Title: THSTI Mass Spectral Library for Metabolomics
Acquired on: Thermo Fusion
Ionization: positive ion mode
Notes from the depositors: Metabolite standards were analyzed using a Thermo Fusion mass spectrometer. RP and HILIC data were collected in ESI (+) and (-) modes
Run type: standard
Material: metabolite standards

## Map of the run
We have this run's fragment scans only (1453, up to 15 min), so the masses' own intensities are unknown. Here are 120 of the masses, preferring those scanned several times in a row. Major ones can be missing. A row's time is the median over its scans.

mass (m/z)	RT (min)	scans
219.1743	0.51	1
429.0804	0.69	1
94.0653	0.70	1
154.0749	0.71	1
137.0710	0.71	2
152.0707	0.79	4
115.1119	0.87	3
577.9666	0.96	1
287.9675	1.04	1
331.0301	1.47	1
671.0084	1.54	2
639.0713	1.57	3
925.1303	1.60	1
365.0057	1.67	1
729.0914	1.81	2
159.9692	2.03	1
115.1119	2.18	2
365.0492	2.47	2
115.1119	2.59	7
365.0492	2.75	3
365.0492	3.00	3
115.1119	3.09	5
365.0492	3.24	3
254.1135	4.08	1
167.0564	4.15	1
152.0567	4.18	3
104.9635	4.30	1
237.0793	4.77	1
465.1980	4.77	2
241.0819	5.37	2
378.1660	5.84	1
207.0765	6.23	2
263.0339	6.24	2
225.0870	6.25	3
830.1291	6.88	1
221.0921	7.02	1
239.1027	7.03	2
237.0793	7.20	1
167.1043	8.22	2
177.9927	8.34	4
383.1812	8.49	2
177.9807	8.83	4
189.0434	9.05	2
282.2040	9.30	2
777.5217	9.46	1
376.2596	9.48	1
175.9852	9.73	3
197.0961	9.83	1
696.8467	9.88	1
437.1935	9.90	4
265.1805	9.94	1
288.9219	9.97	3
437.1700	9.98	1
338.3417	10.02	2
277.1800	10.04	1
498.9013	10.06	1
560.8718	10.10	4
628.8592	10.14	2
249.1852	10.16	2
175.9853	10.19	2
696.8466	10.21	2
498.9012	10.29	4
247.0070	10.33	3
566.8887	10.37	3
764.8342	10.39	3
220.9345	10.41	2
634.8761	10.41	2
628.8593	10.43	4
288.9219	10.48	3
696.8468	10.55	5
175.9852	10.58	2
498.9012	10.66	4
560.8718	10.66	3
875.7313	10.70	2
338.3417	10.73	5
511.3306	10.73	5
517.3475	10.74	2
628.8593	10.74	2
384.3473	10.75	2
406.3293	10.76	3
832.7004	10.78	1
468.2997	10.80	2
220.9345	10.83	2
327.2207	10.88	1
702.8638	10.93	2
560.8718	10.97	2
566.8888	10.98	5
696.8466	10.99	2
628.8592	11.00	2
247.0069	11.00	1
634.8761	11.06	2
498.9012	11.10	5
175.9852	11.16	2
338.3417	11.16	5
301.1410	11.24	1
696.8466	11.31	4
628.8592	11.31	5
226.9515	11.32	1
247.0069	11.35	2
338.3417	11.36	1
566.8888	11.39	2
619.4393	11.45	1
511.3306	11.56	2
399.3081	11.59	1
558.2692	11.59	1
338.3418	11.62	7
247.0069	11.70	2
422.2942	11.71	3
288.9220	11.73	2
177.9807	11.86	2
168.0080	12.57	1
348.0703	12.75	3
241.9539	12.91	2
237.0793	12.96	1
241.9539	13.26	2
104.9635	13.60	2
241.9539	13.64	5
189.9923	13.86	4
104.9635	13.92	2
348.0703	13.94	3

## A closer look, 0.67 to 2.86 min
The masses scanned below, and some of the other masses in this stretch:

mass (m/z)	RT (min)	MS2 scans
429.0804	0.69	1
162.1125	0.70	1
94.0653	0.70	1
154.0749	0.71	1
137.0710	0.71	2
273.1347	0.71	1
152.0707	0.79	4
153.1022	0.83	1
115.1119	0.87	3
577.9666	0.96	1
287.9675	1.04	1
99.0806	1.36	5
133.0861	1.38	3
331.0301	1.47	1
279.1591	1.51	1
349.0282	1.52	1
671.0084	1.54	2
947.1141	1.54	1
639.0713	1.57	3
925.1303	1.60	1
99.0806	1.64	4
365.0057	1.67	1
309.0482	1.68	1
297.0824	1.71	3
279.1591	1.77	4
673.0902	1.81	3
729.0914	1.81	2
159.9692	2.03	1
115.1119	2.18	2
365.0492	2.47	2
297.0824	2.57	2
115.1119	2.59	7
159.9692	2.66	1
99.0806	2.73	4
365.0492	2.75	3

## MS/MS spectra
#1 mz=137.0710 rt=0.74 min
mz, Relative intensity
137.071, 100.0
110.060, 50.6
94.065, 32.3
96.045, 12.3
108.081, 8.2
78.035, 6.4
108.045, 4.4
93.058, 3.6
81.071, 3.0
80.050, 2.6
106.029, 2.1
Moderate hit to 1-Methylnicotinamide, C[n+]1cccc(C(N)=O)c1; C7H9N2O as [M]+. The formula is firmer than the structure. Class: Organoheterocyclic compounds > Pyridines and derivatives.
Peaks: m/z 80.050 C5H6N+ (loss of C2H3NO); m/z 94.065 C6H8N+ (loss of HNCO); m/z 96.045 C5H6NO+ (loss of C2H3N); m/z 106.029 C6H4NO+ (loss of CH5N); m/z 108.045 C6H6NO+ (loss of CH3N); m/z 110.060 C6H8NO+ (loss of HCN); m/z 137.071 C7H9N2O+ precursor

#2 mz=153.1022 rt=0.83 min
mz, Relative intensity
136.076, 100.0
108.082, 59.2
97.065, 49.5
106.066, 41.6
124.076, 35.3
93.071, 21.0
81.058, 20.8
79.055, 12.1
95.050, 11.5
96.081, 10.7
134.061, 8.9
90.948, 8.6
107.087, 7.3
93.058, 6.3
Composition C8H13N2O+; not identified further.
Peaks: m/z 79.055 C6H7+ (loss of C2H6N2O); m/z 93.071 C7H9+ (loss of CH4N2O); m/z 95.050 C6H7O+ (loss of C2H6N2); m/z 96.081 C6H10N+ (loss of C2H3NO); m/z 97.065 C6H9O+ (loss of C2H4N2); m/z 106.066 C7H8N+ (loss of CH5NO); m/z 108.082 C7H10N+ (loss of CH3NO); m/z 124.076 C7H10NO+ (loss of CH3N); m/z 136.076 C8H10NO+ (loss of NH3)

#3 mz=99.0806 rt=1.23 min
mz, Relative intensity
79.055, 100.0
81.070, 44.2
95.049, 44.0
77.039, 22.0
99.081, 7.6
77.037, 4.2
Likely formula C6H10O ([M+H]+, ion C6H11O+).

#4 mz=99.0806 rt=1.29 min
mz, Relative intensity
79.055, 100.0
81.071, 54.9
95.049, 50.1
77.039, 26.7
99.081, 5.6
Likely formula C6H10O ([M+H]+, ion C6H11O+).

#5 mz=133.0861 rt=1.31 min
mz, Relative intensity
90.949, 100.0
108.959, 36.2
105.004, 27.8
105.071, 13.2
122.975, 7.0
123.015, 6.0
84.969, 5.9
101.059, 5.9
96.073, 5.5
Likely formula C6H12O3 ([M+H]+, ion C6H13O3+). Some main peaks are unassigned, so the spectrum may be mixed.

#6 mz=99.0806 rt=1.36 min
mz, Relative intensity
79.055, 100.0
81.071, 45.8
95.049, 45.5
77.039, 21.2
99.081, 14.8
Likely formula C6H10O ([M+H]+, ion C6H11O+).

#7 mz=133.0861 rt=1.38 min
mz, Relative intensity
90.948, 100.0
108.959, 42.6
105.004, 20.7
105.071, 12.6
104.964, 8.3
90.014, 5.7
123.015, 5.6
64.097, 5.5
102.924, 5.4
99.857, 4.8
Likely formula C6H12O3 ([M+H]+, ion C6H13O3+). Some main peaks are unassigned, so the spectrum may be mixed.

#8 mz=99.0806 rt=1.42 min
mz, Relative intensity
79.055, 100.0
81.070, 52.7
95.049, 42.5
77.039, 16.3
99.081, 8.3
Likely formula C6H10O ([M+H]+, ion C6H11O+).

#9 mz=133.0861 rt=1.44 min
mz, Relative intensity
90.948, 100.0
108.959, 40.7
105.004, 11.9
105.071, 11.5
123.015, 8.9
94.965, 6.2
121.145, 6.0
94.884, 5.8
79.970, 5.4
Likely formula C6H12O3 ([M+H]+, ion C6H13O3+). Some main peaks are unassigned, so the spectrum may be mixed.

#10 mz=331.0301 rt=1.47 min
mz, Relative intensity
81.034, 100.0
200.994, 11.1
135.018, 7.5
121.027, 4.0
[M+Na]+ of C9H13N2O8P, probably Deoxyuridine-monophosphate, O=c1nc(O)ccn1C1CC(O)C(COP(=O)(O)O)O1.
Peaks: m/z 81.034 C5H5O+; m/z 121.027 C5H6NaO2+; m/z 135.018 C4H4N2NaO2+
Structure candidates for C9H13N2O8P [M+Na]+, most likely first: Deoxyuridine-monophosphate, O=c1nc(O)ccn1C1CC(O)C(COP(=O)(O)O)O1: 0.85; O=c1ccn(C2CCC(C(O)OP(=O)(O)O)O2)c(=O)[nH]1: 0.05; none of these: 0.10

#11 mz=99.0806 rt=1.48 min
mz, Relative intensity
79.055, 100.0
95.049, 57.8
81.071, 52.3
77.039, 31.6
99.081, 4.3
Likely formula C6H10O ([M+H]+, ion C6H11O+).

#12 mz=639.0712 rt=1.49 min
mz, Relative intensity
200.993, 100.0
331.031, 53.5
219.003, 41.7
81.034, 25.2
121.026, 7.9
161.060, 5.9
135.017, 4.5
[2M+Na]+ of C9H13N2O8P, probably Deoxyuridine-monophosphate, O=c1nc(O)ccn1C1CC(O)C(COP(=O)(O)O)O1. This ion alone may not settle the call.
Peaks: m/z 81.034 C5H5O+; m/z 121.026 C5H6NaO2+; m/z 135.017 C4H4N2NaO2+; m/z 200.993 C5H7NaO5P+; m/z 219.003 C5H9NaO6P+

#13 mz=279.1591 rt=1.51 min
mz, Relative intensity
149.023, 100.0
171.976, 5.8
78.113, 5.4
Likely formula C16H22O4 ([M+H]+, ion C16H23O4+). Likely class: Benzene and substituted derivatives.
Peaks: m/z 149.023 C8H5O3+
Structure candidates for C16H22O4 [M+H]+, most likely first: Diisobutyl phthalate, CC(C)COC(=O)c1ccccc1C(=O)OCC(C)C: 0.26; Dibutyl phthalate, CCCCOC(=O)c1ccccc1C(=O)OCCCC: 0.09; Octyl hydrogen phthalate, CCCCCCCCOC(=O)c1ccccc1C(=O)O: 0.06; none of these: 0.59

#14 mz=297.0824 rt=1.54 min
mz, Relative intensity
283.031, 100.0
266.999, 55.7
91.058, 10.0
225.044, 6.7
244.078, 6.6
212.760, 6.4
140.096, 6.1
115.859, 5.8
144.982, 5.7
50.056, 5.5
Likely iron adduct ion: FeC10H25O4S+.

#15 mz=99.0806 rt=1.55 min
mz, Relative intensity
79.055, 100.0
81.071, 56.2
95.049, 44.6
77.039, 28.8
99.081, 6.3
Likely formula C6H10O ([M+H]+, ion C6H11O+).

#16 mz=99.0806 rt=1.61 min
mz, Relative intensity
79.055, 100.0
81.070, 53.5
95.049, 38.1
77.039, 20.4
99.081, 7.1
Likely formula C6H10O ([M+H]+, ion C6H11O+).

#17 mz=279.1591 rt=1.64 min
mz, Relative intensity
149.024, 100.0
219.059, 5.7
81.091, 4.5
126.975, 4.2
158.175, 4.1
Likely formula C16H22O4 ([M+H]+, ion C16H23O4+). Likely class: Benzene and substituted derivatives.
Peaks: m/z 149.024 C8H5O3+

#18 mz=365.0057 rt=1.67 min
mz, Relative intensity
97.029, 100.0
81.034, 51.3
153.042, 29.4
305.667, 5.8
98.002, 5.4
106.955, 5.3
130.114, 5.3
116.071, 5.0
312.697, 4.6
Small ions: 116.071 C5H10NO2+, 81.034 C5H5O+. No confident formula. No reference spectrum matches.

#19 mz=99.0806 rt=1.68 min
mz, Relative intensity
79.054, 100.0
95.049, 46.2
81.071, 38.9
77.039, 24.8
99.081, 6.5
Likely formula C6H10O ([M+H]+, ion C6H11O+).

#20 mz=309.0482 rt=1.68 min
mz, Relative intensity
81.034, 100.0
[M+H]+ of C9H13N2O8P; a weak lead is Deoxyuridine-monophosphate, O=c1nc(O)ccn1C1CC(O)C(COP(=O)(O)O)O1 or something close to it.
Peaks: m/z 81.034 C5H5O+
Structure candidates for C9H13N2O8P [M+H]+, most likely first: Deoxyuridine-monophosphate, O=c1nc(O)ccn1C1CC(O)C(COP(=O)(O)O)O1: 0.32; 2'-deoxyuridine 3'-monophosphate, O=c1ccn(C2CC(OP(=O)(O)O)C(CO)O2)c(=O)[nH]1: 0.09; none of these: 0.59

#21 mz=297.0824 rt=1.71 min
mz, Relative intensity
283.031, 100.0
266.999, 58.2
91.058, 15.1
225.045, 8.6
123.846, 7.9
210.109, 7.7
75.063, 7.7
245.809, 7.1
Likely iron adduct ion: FeC10H25O4S+.

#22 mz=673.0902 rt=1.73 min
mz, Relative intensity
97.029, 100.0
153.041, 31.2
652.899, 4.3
Small ions: 97.029 C5H5O2+. No confident formula. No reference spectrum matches.

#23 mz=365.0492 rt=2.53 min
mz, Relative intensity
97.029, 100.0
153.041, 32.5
[M+H]+ of C10H13N4O9P; best candidate, uncertain: Xanthosine 5'-monophosphate, O=c1[nH]c(=O)c2ncn(C3OC(COP(=O)(O)O)C(O)C3O)c2[nH]1. Likely class: Purine nucleotides.
Peaks: m/z 97.029 C5H5O2+; m/z 153.041 C5H5N4O2+
Structure candidates for C10H13N4O9P [M+H]+, most likely first: Xanthosine 5'-monophosphate, O=c1[nH]c(=O)c2ncn(C3OC(COP(=O)(O)O)C(O)C3O)c2[nH]1: 0.63; O=c1[nH]c(=O)c2ncn(C3OC(CO)C(OP(=O)(O)O)C3O)c2[nH]1: 0.05; O=c1[nH]c(=O)c2ncn(C3OC(CO)C(O)C3OP(=O)(O)O)c2[nH]1: 0.05; Nc1nc2c(ncn2C2OC(COP(=O)(O)O)C(O)C2O)c(=O)o1: 0.04; O=c1[nH]c(=O)c2cnn(C3OC(COP(=O)(O)O)C(O)C3O)c2[nH]1: 0.04; none of these: 0.19

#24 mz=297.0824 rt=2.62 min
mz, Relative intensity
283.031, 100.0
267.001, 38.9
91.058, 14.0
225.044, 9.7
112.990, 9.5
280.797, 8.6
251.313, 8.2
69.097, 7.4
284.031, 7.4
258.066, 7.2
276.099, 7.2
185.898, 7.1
Likely iron adduct ion: FeC10H25O4S+.

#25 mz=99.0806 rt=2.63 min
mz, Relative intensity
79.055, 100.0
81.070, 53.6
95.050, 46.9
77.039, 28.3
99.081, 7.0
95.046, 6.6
Likely formula C6H10O ([M+H]+, ion C6H11O+).

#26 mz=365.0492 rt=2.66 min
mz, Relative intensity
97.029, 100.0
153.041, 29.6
[M+H]+ of C10H13N4O9P; best candidate, uncertain: Xanthosine 5'-monophosphate, O=c1[nH]c(=O)c2ncn(C3OC(COP(=O)(O)O)C(O)C3O)c2[nH]1. Likely class: Purine nucleotides.
Peaks: m/z 97.029 C5H5O2+; m/z 153.041 C5H5N4O2+
Structure candidates for C10H13N4O9P [M+H]+, most likely first: Xanthosine 5'-monophosphate, O=c1[nH]c(=O)c2ncn(C3OC(COP(=O)(O)O)C(O)C3O)c2[nH]1: 0.61; O=c1[nH]c(=O)c2ncn(C3OC(CO)C(OP(=O)(O)O)C3O)c2[nH]1: 0.05; O=c1[nH]c(=O)c2ncn(C3OC(C(O)P(=O)(O)O)C(O)C3O)c2[nH]1: 0.04; Nc1nc2c(ncn2C2OC(COP(=O)(O)O)C(O)C2O)c(=O)o1: 0.04; O=c1[nH]c(=O)c2ncn(C3OC(CO)C(O)C3OP(=O)(O)O)c2[nH]1: 0.04; none of these: 0.22

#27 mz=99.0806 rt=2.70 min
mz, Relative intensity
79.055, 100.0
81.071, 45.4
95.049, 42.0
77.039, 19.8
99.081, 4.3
Likely formula C6H10O ([M+H]+, ion C6H11O+).

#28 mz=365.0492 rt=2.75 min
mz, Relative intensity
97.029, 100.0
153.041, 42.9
[M+H]+ of C10H13N4O9P; best candidate, uncertain: Xanthosine 5'-monophosphate, O=c1[nH]c(=O)c2ncn(C3OC(COP(=O)(O)O)C(O)C3O)c2[nH]1. Likely class: Purine nucleotides.
Peaks: m/z 97.029 C5H5O2+; m/z 153.041 C5H5N4O2+
Structure candidates for C10H13N4O9P [M+H]+, most likely first: Xanthosine 5'-monophosphate, O=c1[nH]c(=O)c2ncn(C3OC(COP(=O)(O)O)C(O)C3O)c2[nH]1: 0.61; O=c1[nH]c(=O)c2ncn(C3OC(CO)C(O)C3OP(=O)(O)O)c2[nH]1: 0.09; O=c1[nH]c(=O)c2ncn(C3OC(CO)C(OP(=O)(O)O)C3O)c2[nH]1: 0.03; none of these: 0.27

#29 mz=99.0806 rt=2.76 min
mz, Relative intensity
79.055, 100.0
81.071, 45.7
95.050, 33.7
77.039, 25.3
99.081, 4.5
Likely formula C6H10O ([M+H]+, ion C6H11O+).

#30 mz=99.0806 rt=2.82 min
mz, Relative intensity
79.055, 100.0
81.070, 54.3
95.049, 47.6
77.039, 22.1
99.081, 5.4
Likely formula C6H10O ([M+H]+, ion C6H11O+).

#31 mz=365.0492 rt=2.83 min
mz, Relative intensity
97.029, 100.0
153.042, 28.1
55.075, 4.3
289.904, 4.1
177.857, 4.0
[M+H]+ of C10H13N4O9P; best candidate, uncertain: Xanthosine 5'-monophosphate, O=c1[nH]c(=O)c2ncn(C3OC(COP(=O)(O)O)C(O)C3O)c2[nH]1. Likely class: Purine nucleotides.
Peaks: m/z 97.029 C5H5O2+
Structure candidates for C10H13N4O9P [M+H]+, most likely first: Xanthosine 5'-monophosphate, O=c1[nH]c(=O)c2ncn(C3OC(COP(=O)(O)O)C(O)C3O)c2[nH]1: 0.65; O=c1[nH]c(=O)c2ncn(C3OC(C(O)P(=O)(O)O)C(O)C3O)c2[nH]1: 0.04; O=c1[nH]c(=O)c2ncn(C3OC(CO)C(OP(=O)(O)O)C3O)c2[nH]1: 0.04; O=c1[nH]c(=O)c2ncn(C3OC(CO)C(O)C3OP(=O)(O)O)c2[nH]1: 0.04; O=c1c2ncn(C3OC(COP(=O)(O)O)C(O)C3O)c2ncn1O: 0.04; none of these: 0.19

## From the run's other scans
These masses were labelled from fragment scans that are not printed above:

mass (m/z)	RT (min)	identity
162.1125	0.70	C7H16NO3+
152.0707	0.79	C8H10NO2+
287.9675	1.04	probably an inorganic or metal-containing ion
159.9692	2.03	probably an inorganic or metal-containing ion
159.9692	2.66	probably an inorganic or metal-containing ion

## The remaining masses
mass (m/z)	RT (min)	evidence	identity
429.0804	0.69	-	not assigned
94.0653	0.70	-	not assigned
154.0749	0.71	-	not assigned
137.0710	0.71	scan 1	tentatively 1-Methylnicotinamide or an isomer, C7H9N2O [M]+
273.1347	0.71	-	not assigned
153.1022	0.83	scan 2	C8H13N2O+
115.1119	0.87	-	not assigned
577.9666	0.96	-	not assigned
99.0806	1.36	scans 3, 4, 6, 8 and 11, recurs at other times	probably C6H10O [M+H]+ (perhaps background, or a peak's tail)
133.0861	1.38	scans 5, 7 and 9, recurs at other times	probably C6H12O3 [M+H]+ (the spectrum may be mixed) (perhaps background, or a peak's tail)
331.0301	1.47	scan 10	likely Deoxyuridine-monophosphate, C9H13N2O8P [M+Na]+
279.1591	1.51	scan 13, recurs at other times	probably C16H22O4 [M+H]+ (perhaps background, or a peak's tail)
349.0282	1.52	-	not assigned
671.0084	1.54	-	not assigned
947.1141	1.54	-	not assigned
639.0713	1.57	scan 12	likely Deoxyuridine-monophosphate, C9H13N2O8P [2M+Na]+
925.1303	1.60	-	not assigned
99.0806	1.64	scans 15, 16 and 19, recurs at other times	probably C6H10O [M+H]+ (perhaps background, or a peak's tail)
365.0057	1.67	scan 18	not assigned
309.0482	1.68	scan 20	tentatively Deoxyuridine-monophosphate or an isomer, C9H13N2O8P [M+H]+
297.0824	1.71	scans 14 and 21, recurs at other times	probably an iron adduct ion (perhaps background, or a peak's tail)
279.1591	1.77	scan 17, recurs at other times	probably C16H22O4 [M+H]+ (perhaps background, or a peak's tail)
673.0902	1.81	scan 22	not assigned
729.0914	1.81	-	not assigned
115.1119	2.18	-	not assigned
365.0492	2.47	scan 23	tentatively Xanthosine 5'-monophosphate, C10H13N4O9P [M+H]+
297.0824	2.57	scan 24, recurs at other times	probably an iron adduct ion (perhaps background, or a peak's tail)
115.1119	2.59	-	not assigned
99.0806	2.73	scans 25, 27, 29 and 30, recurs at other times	probably C6H10O [M+H]+ (perhaps background, or a peak's tail)
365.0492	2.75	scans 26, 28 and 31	tentatively Xanthosine 5'-monophosphate, C10H13N4O9P [M+H]+